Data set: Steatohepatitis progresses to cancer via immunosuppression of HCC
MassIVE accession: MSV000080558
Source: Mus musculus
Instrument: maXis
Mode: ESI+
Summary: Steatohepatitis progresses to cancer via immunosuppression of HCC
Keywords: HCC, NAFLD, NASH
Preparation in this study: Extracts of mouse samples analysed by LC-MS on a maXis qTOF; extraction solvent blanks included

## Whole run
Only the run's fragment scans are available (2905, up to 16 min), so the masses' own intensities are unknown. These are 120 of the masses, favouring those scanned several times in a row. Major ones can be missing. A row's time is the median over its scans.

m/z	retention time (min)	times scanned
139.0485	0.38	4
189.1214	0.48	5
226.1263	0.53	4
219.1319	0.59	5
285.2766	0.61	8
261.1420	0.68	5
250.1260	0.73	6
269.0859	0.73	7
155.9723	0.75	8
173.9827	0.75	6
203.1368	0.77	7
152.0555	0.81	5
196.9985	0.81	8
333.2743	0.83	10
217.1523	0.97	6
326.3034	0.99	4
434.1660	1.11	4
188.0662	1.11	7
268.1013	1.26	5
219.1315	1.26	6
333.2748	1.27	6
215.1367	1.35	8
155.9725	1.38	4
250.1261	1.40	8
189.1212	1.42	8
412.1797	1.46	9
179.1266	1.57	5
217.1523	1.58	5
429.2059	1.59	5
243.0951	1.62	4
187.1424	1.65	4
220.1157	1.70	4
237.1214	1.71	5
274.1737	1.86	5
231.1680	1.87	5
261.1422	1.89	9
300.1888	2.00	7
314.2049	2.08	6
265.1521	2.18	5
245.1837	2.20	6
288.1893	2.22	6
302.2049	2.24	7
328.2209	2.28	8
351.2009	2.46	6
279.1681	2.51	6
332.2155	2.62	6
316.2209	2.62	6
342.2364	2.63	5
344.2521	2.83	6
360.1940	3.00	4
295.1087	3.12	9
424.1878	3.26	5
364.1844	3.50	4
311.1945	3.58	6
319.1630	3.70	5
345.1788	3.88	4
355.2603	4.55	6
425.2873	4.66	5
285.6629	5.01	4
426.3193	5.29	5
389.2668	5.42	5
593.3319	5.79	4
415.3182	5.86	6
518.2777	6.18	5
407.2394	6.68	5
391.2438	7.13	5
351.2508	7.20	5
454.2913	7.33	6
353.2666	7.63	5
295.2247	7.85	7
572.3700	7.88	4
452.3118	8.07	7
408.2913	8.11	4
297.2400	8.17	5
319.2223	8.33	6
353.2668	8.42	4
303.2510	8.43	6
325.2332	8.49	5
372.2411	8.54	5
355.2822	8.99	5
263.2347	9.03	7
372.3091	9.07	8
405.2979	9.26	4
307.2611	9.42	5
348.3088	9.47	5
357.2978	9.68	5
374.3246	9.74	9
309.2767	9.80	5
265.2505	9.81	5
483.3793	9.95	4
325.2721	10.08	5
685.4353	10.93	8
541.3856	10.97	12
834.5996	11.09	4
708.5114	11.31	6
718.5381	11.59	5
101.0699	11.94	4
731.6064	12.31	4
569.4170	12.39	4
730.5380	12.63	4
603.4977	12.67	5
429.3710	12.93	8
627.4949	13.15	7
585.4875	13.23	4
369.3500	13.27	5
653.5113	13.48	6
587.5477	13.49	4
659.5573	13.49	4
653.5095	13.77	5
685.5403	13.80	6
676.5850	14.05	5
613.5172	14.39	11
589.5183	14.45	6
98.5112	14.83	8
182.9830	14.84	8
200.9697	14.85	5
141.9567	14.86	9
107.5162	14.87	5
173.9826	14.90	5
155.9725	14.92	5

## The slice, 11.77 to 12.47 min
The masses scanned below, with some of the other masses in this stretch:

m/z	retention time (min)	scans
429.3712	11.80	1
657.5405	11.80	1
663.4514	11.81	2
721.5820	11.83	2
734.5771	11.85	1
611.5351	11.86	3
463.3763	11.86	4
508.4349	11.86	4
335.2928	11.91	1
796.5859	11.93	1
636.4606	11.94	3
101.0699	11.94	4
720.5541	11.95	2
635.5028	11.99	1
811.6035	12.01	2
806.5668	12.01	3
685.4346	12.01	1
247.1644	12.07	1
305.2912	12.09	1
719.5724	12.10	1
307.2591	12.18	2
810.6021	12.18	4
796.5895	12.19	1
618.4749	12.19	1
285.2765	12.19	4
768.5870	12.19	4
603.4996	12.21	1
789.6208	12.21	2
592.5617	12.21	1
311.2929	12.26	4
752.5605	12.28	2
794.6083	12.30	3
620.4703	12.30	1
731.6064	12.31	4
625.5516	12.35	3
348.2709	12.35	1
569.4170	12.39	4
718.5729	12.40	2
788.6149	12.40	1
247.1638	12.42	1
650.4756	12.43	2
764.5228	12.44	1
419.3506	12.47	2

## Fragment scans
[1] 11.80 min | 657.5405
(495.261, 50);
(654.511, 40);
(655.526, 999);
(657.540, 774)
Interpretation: Ion formula probably C40H74NaO5+. A better scan would help confirm this.

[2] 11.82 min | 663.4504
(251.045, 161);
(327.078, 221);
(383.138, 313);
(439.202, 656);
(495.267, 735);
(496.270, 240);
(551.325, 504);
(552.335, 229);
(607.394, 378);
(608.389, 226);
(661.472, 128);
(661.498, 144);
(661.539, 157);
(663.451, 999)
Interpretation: The ion is C42H64O4P+. A better scan would help confirm this.

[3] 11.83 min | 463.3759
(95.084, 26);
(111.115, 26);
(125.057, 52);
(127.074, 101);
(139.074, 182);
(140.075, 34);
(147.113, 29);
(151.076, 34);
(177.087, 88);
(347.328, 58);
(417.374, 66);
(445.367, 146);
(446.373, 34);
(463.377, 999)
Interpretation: C29H51O4+; most likely C29H50O4 as [M+H]+. No structure assigned.
Possible structures for C29H50O4 [M+H]+ (probability): Alpha-Tocospiro A, CC(=O)C1(O)C(C)=C(C)C(=O)C12CCC(C)(CCCC(C)CCCC(C)CCCC(C)C)O2 0.15; CC(=O)C12OC(C)(CCCC(C)CCCC(C)CCCC(C)C)CCC1(O)C(=O)C(C)=C2C 0.09; CC1=C(CCC(C)(O)CCCC(C)CCCC(C)CCCC(C)C)C(=O)C2(C)OC2(C)C1=O 0.05; CC1=C(C)C(=O)C2(C)OC(C)(CCCC(C)CCCC(C)CCCC(C)C)CCC2(O)C1=O 0.04; CC1=C(C)C(=O)C2(CCC(C)(O)CCCC(C)CCCC(C)CCCC(C)C)OC2(C)C1=O 0.04; other 0.63
Annotated peaks: 463.377 C29H51O4+ (precursor); 445.367 C29H49O3+ (H2O lost); 347.328 C24H43O+; 139.074 C8H11O2+; 127.074 C7H11O2+; 111.115 C8H15+; 95.084 C7H11+

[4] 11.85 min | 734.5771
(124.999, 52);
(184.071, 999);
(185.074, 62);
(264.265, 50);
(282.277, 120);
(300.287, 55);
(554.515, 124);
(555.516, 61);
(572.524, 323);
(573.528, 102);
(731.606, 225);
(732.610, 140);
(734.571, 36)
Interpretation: Losses from the precursor: C6H10O5 to 572.524, C6H12O6 to 554.515.

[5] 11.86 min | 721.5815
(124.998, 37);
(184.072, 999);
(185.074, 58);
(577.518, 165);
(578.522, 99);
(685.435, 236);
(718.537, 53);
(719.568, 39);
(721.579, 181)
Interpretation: C39H82N2O7P+; most likely C39H81N2O7P as [M+H]+. No structure assigned. A better scan would help confirm this.
Annotated peaks: 721.579 C39H82N2O7P+ (precursor); 578.522 C33H73NO4P+; 184.072 C5H15NO4P+

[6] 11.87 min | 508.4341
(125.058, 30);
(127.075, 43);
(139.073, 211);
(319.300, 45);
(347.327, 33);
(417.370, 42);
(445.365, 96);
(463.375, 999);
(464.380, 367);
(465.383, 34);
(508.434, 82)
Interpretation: Candidate ion formulas, none certain: C31H58NO4+, score 0.79. Under C31H58NO4+: peaks explained: 463.375 C29H51O4+, 445.365 C29H49O3+, 417.370 C28H49O2+, 319.300 C22H39O+, 139.073 C8H11O2+, 127.075 C7H11O2+. Losses from the precursor: C2H7N to 463.375.

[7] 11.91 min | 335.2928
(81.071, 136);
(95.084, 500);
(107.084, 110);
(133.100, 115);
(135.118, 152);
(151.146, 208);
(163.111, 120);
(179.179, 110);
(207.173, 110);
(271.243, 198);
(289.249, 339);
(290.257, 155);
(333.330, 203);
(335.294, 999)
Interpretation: Likely the lipid FA 20:3 ethyl ester (C22H38O2, [M+H]+).
Annotated peaks: 335.294 C22H39O2+ (precursor); 289.249 C20H33O+ (C2H6O lost); 207.173 C14H23O+; 179.179 C13H23+; 163.111 C11H15O+; 151.146 C11H19+; 133.100 C10H13+; 107.084 C8H11+; 95.084 C7H11+; 81.071 C6H9+

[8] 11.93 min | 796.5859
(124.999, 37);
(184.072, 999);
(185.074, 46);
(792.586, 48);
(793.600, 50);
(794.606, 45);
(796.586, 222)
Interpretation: Ion formula probably C45H83NO8P+. A better scan would help confirm this.
Annotated peaks: 796.586 C45H83NO8P+ (precursor); 184.072 C5H15NO4P+

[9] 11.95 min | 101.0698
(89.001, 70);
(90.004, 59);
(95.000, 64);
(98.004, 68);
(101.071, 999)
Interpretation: Ion formula probably C4H9N2O+. A better scan would help confirm this.

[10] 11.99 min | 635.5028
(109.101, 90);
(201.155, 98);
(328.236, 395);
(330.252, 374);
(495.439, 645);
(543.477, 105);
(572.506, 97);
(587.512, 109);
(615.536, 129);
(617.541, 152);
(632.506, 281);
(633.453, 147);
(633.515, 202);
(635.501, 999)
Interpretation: Small ions: 109.101 C8H13+.

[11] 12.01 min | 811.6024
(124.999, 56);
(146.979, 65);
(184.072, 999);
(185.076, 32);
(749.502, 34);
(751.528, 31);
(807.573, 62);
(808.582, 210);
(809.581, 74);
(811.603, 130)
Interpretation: Likely the lipid PC 38:4 (C46H84NO8P, [M+H]+). The selected precursor is its M+1 isotope peak.

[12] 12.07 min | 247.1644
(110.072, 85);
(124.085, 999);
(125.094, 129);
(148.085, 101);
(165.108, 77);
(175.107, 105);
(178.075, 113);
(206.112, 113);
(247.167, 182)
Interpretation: Ion formula probably C12H19N6+. A better scan would help confirm this.
Annotated peaks: 247.167 C12H19N6+ (precursor); 148.085 C8H10N3+ (C4H9N3 lost); 124.085 C6H10N3+; 110.072 C5H8N3+

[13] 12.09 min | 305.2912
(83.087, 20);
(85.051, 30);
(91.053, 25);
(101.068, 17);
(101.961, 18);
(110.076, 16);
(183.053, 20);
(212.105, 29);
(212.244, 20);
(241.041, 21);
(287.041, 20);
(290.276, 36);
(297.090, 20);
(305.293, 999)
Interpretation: Ion formula probably C20H37N2+. A better scan would help confirm this.

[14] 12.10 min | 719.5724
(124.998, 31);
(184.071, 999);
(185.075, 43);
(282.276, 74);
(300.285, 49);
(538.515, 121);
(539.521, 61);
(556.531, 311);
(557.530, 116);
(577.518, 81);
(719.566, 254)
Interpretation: Likely the lipid SM 34:1;O3 (C39H79N2O7P, [M+H]+).
Annotated peaks: 719.566 C39H80N2O7P+ (precursor); 557.530 C37H69N2O+; 539.521 C37H67N2+; 538.515 C34H68NO3+; 300.285 C18H38NO2+; 282.276 C18H36NO+; 184.071 C5H15NO4P+

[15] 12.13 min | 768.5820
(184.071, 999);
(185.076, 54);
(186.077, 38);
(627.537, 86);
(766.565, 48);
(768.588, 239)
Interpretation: Likely the lipid PC O-36:4 (C44H82NO7P, [M+H]+). A better scan would help confirm this.
Annotated peaks: 768.588 C44H83NO7P+ (precursor); 184.071 C5H15NO4P+

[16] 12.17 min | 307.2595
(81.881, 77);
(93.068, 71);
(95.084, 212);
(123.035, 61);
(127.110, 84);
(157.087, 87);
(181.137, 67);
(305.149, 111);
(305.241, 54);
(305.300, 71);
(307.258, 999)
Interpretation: The ion is C18H36NaO2+. Another ion of the same compound would help confirm this.

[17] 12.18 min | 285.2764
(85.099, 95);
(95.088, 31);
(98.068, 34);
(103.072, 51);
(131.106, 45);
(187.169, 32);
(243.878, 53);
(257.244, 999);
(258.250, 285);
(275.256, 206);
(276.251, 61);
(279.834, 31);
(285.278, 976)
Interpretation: Tentatively ethyl hexadecanoate, CCCCCCCCCCCCCCCC(=O)OCC or a related isomer (C18H36O2, [M+H]+).
Annotated peaks: 285.278 C18H37O2+ (precursor); 257.244 C16H33O2+ (C2H4 lost); 131.106 C7H15O2+; 85.099 C6H13+

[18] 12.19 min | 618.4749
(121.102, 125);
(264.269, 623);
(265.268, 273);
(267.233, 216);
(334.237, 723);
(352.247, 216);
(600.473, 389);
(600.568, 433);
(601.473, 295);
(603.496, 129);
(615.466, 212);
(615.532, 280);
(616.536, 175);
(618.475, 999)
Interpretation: Ion formula probably C34H68NO6S+.

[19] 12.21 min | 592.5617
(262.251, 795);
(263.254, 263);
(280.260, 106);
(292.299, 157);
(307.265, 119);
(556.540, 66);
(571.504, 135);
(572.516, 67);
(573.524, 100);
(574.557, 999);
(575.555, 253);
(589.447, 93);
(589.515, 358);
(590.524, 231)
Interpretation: Ion formula probably C38H74NO3+.

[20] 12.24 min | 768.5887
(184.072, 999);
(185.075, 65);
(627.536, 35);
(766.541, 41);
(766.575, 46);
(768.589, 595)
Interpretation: Level 3: PC O-36:4 | C44H82NO7P | [M+H]+. Only the total of carbons and double bonds is known.
Annotated peaks: 768.589 C44H83NO7P+ (precursor); 184.072 C5H15NO4P+

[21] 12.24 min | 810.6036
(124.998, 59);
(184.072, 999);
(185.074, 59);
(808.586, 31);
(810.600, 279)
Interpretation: C46H85NO8P+; most likely C46H84NO8P as [M+H]+. No structure assigned.
Annotated peaks: 810.600 C46H85NO8P+ (precursor); 184.072 C5H15NO4P+; 124.998 C2H6O4P+

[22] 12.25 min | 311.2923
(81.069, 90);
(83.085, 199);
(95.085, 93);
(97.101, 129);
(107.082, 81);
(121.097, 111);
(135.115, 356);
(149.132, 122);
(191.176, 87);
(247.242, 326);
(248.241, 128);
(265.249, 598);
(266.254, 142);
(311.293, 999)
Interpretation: C20H39O2+; most likely C20H38O2 as [M+H]+. No structure assigned.
Annotated peaks: 311.293 C20H39O2+ (precursor); 265.249 C18H33O+ (C2H6O lost); 149.132 C11H17+; 135.115 C10H15+; 97.101 C7H13+; 95.085 C7H11+; 83.085 C6H11+; 81.069 C6H9+

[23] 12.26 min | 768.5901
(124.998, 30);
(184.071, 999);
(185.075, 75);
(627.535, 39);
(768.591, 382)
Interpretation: Level 3: PC O-36:4 | C44H82NO7P | [M+H]+. Only the total of carbons and double bonds is known.
Annotated peaks: 768.591 C44H83NO7P+ (precursor); 184.071 C5H15NO4P+

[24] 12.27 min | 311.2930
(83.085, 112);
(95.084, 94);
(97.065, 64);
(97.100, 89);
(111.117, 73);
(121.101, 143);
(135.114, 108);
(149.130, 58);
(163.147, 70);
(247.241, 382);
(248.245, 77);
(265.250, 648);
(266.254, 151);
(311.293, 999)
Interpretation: C20H39O2+; most likely C20H38O2 as [M+H]+. No structure assigned.
Annotated peaks: 311.293 C20H39O2+ (precursor); 265.250 C18H33O+ (C2H6O lost); 247.241 C18H31+; 163.147 C12H19+; 149.130 C11H17+; 135.114 C10H15+; 121.101 C9H13+; 111.117 C8H15+; 97.100 C7H13+; 97.065 C6H9O+; 95.084 C7H11+; 83.085 C6H11+

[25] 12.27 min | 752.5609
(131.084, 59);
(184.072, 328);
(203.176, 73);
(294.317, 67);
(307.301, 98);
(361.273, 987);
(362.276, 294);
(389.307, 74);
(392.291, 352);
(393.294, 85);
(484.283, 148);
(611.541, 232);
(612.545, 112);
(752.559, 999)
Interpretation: The ion is C43H79NO7P+. Class: Glycerophospholipids.
Annotated peaks: 752.559 C43H79NO7P+ (precursor); 484.283 C25H43NO6P+; 203.176 C15H23+; 131.084 C10H11+

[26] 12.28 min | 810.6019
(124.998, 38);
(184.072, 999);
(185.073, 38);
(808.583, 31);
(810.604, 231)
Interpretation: Fragments are those of a phosphatidylcholine. Mass fits PC 38:4, C46H84NO8P, as [M+H]+.
Annotated peaks: 184.072 C5H15NO4P+

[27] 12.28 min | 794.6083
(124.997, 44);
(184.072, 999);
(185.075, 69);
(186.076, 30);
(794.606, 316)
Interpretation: C46H85NO7P+; most likely C46H84NO7P as [M+H]+. No structure assigned.
Annotated peaks: 794.606 C46H85NO7P+ (precursor); 184.072 C5H15NO4P+; 124.997 C2H6O4P+

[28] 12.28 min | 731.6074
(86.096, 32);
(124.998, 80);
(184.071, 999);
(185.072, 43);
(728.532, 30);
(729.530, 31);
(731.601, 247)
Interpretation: [M+H]+ of SM 36:1;O2, C41H83N2O6P (rule-based lipid annotation).
Annotated peaks: 731.601 C41H84N2O6P+ (precursor); 184.071 C5H15NO4P+

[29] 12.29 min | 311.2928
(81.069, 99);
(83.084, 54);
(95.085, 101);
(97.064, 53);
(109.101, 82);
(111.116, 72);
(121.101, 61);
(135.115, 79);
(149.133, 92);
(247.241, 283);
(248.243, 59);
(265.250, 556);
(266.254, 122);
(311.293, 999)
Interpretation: C20H39O2+; most likely C20H38O2 as [M+H]+. No structure assigned.
Annotated peaks: 311.293 C20H39O2+ (precursor); 265.250 C18H33O+ (C2H6O lost); 247.241 C18H31+; 135.115 C10H15+; 121.101 C9H13+; 111.116 C8H15+; 109.101 C8H13+; 97.064 C6H9O+; 95.085 C7H11+; 83.084 C6H11+; 81.069 C6H9+

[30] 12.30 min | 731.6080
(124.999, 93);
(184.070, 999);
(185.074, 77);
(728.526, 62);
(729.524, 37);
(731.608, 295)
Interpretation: The ion is C41H84N2O6P+.
Annotated peaks: 184.070 C5H15NO4P+; 124.999 C2H6O4P+

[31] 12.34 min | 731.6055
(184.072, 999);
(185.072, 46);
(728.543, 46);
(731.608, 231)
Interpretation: Level 3: SM 36:1;O2 | C41H83N2O6P | [M+H]+. Sum composition; the individual chains are not resolved.
Annotated peaks: 184.072 C5H15NO4P+

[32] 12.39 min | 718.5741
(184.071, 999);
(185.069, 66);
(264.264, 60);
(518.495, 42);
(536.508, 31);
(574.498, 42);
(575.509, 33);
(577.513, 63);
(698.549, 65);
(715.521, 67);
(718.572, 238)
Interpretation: ether phosphatidylcholine; PC O-32:1; C40H80NO7P; [M+H]+. Only the total of carbons and double bonds is known.
Annotated peaks: 718.572 C40H81NO7P+ (precursor); 577.513 C37H69O4+; 264.264 C18H34N+; 184.071 C5H15NO4P+

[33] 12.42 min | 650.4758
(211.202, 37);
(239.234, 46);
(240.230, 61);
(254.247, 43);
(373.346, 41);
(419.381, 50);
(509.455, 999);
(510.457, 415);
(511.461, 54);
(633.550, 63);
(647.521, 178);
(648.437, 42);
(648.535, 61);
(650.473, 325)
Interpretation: Lipid: PE 29:0 (C34H68NO8P, [M+H]+). Only the total of carbons and double bonds is known.
Annotated peaks: 650.473 C34H69NO8P+ (precursor); 509.455 C32H61O4+; 419.381 C28H51O2+; 254.247 C16H32NO+; 240.230 C15H30NO+; 239.234 C16H31O+

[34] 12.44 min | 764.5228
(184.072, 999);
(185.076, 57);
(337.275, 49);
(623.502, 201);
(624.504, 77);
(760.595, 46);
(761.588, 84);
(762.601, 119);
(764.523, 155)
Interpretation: The ion is C43H75NO8P+. Class: Glycerophospholipids.
Annotated peaks: 764.523 C43H75NO8P+ (precursor); 623.502 C41H67O4+; 184.072 C5H15NO4P+

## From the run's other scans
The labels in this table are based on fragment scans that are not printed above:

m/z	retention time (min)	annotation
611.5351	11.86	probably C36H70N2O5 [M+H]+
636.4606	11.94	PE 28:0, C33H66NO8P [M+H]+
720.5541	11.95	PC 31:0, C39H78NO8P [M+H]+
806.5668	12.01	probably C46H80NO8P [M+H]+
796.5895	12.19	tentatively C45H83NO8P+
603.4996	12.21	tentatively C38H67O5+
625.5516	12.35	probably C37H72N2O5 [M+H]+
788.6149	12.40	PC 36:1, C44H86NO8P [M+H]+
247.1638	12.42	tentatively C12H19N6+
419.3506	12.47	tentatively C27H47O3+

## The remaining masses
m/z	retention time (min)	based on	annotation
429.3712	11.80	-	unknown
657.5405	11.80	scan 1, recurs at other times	tentatively C40H74NaO5+ (perhaps background, or a peak's tail)
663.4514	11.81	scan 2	probably C42H64O4P+
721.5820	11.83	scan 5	probably C39H81N2O7P [M+H]+
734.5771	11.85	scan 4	unknown
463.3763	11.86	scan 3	probably C29H50O4 [M+H]+
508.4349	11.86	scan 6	unknown
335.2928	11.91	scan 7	likely FA 20:3 ethyl ester, C22H38O2 [M+H]+
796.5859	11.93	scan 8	tentatively C45H83NO8P+
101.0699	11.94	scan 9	tentatively C4H9N2O+
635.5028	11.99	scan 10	unknown
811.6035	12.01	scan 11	perhaps an isotope peak of C46H85NO8P+
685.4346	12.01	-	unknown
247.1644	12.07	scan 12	tentatively C12H19N6+
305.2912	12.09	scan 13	tentatively C20H37N2+
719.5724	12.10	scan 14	likely SM 34:1;O3, C39H79N2O7P [M+H]+
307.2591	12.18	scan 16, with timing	probably [M+Na]+ of the molecule that gives 285.2765 (tentatively ethyl hexadecanoate or an isomer)
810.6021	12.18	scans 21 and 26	PC 38:4, C46H84NO8P [M+H]+
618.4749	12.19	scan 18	tentatively C34H68NO6S+
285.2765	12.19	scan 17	tentatively ethyl hexadecanoate or an isomer, C18H36O2 [M+H]+
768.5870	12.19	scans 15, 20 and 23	likely PC O-36:4, C44H82NO7P [M+H]+
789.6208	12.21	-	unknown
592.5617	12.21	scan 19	tentatively C38H74NO3+
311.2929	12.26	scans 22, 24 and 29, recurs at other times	probably C20H38O2 [M+H]+ (perhaps background, or a peak's tail)
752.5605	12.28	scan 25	C43H79NO7P+
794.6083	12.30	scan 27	probably C46H84NO7P [M+H]+
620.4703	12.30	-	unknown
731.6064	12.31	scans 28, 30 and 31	SM 36:1;O2, C41H83N2O6P [M+H]+
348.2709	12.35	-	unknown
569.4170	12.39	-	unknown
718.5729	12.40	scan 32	PC O-32:1, C40H80NO7P [M+H]+
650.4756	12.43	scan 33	PE 29:0, C34H68NO8P [M+H]+
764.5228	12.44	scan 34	C43H75NO8P+

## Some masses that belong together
- At 12.19 min, 2 masses probably come from one molecule, tentatively ethyl hexadecanoate or an isomer (C18H36O2): 285.2765 [M+H]+ and 307.2591 [M+Na]+.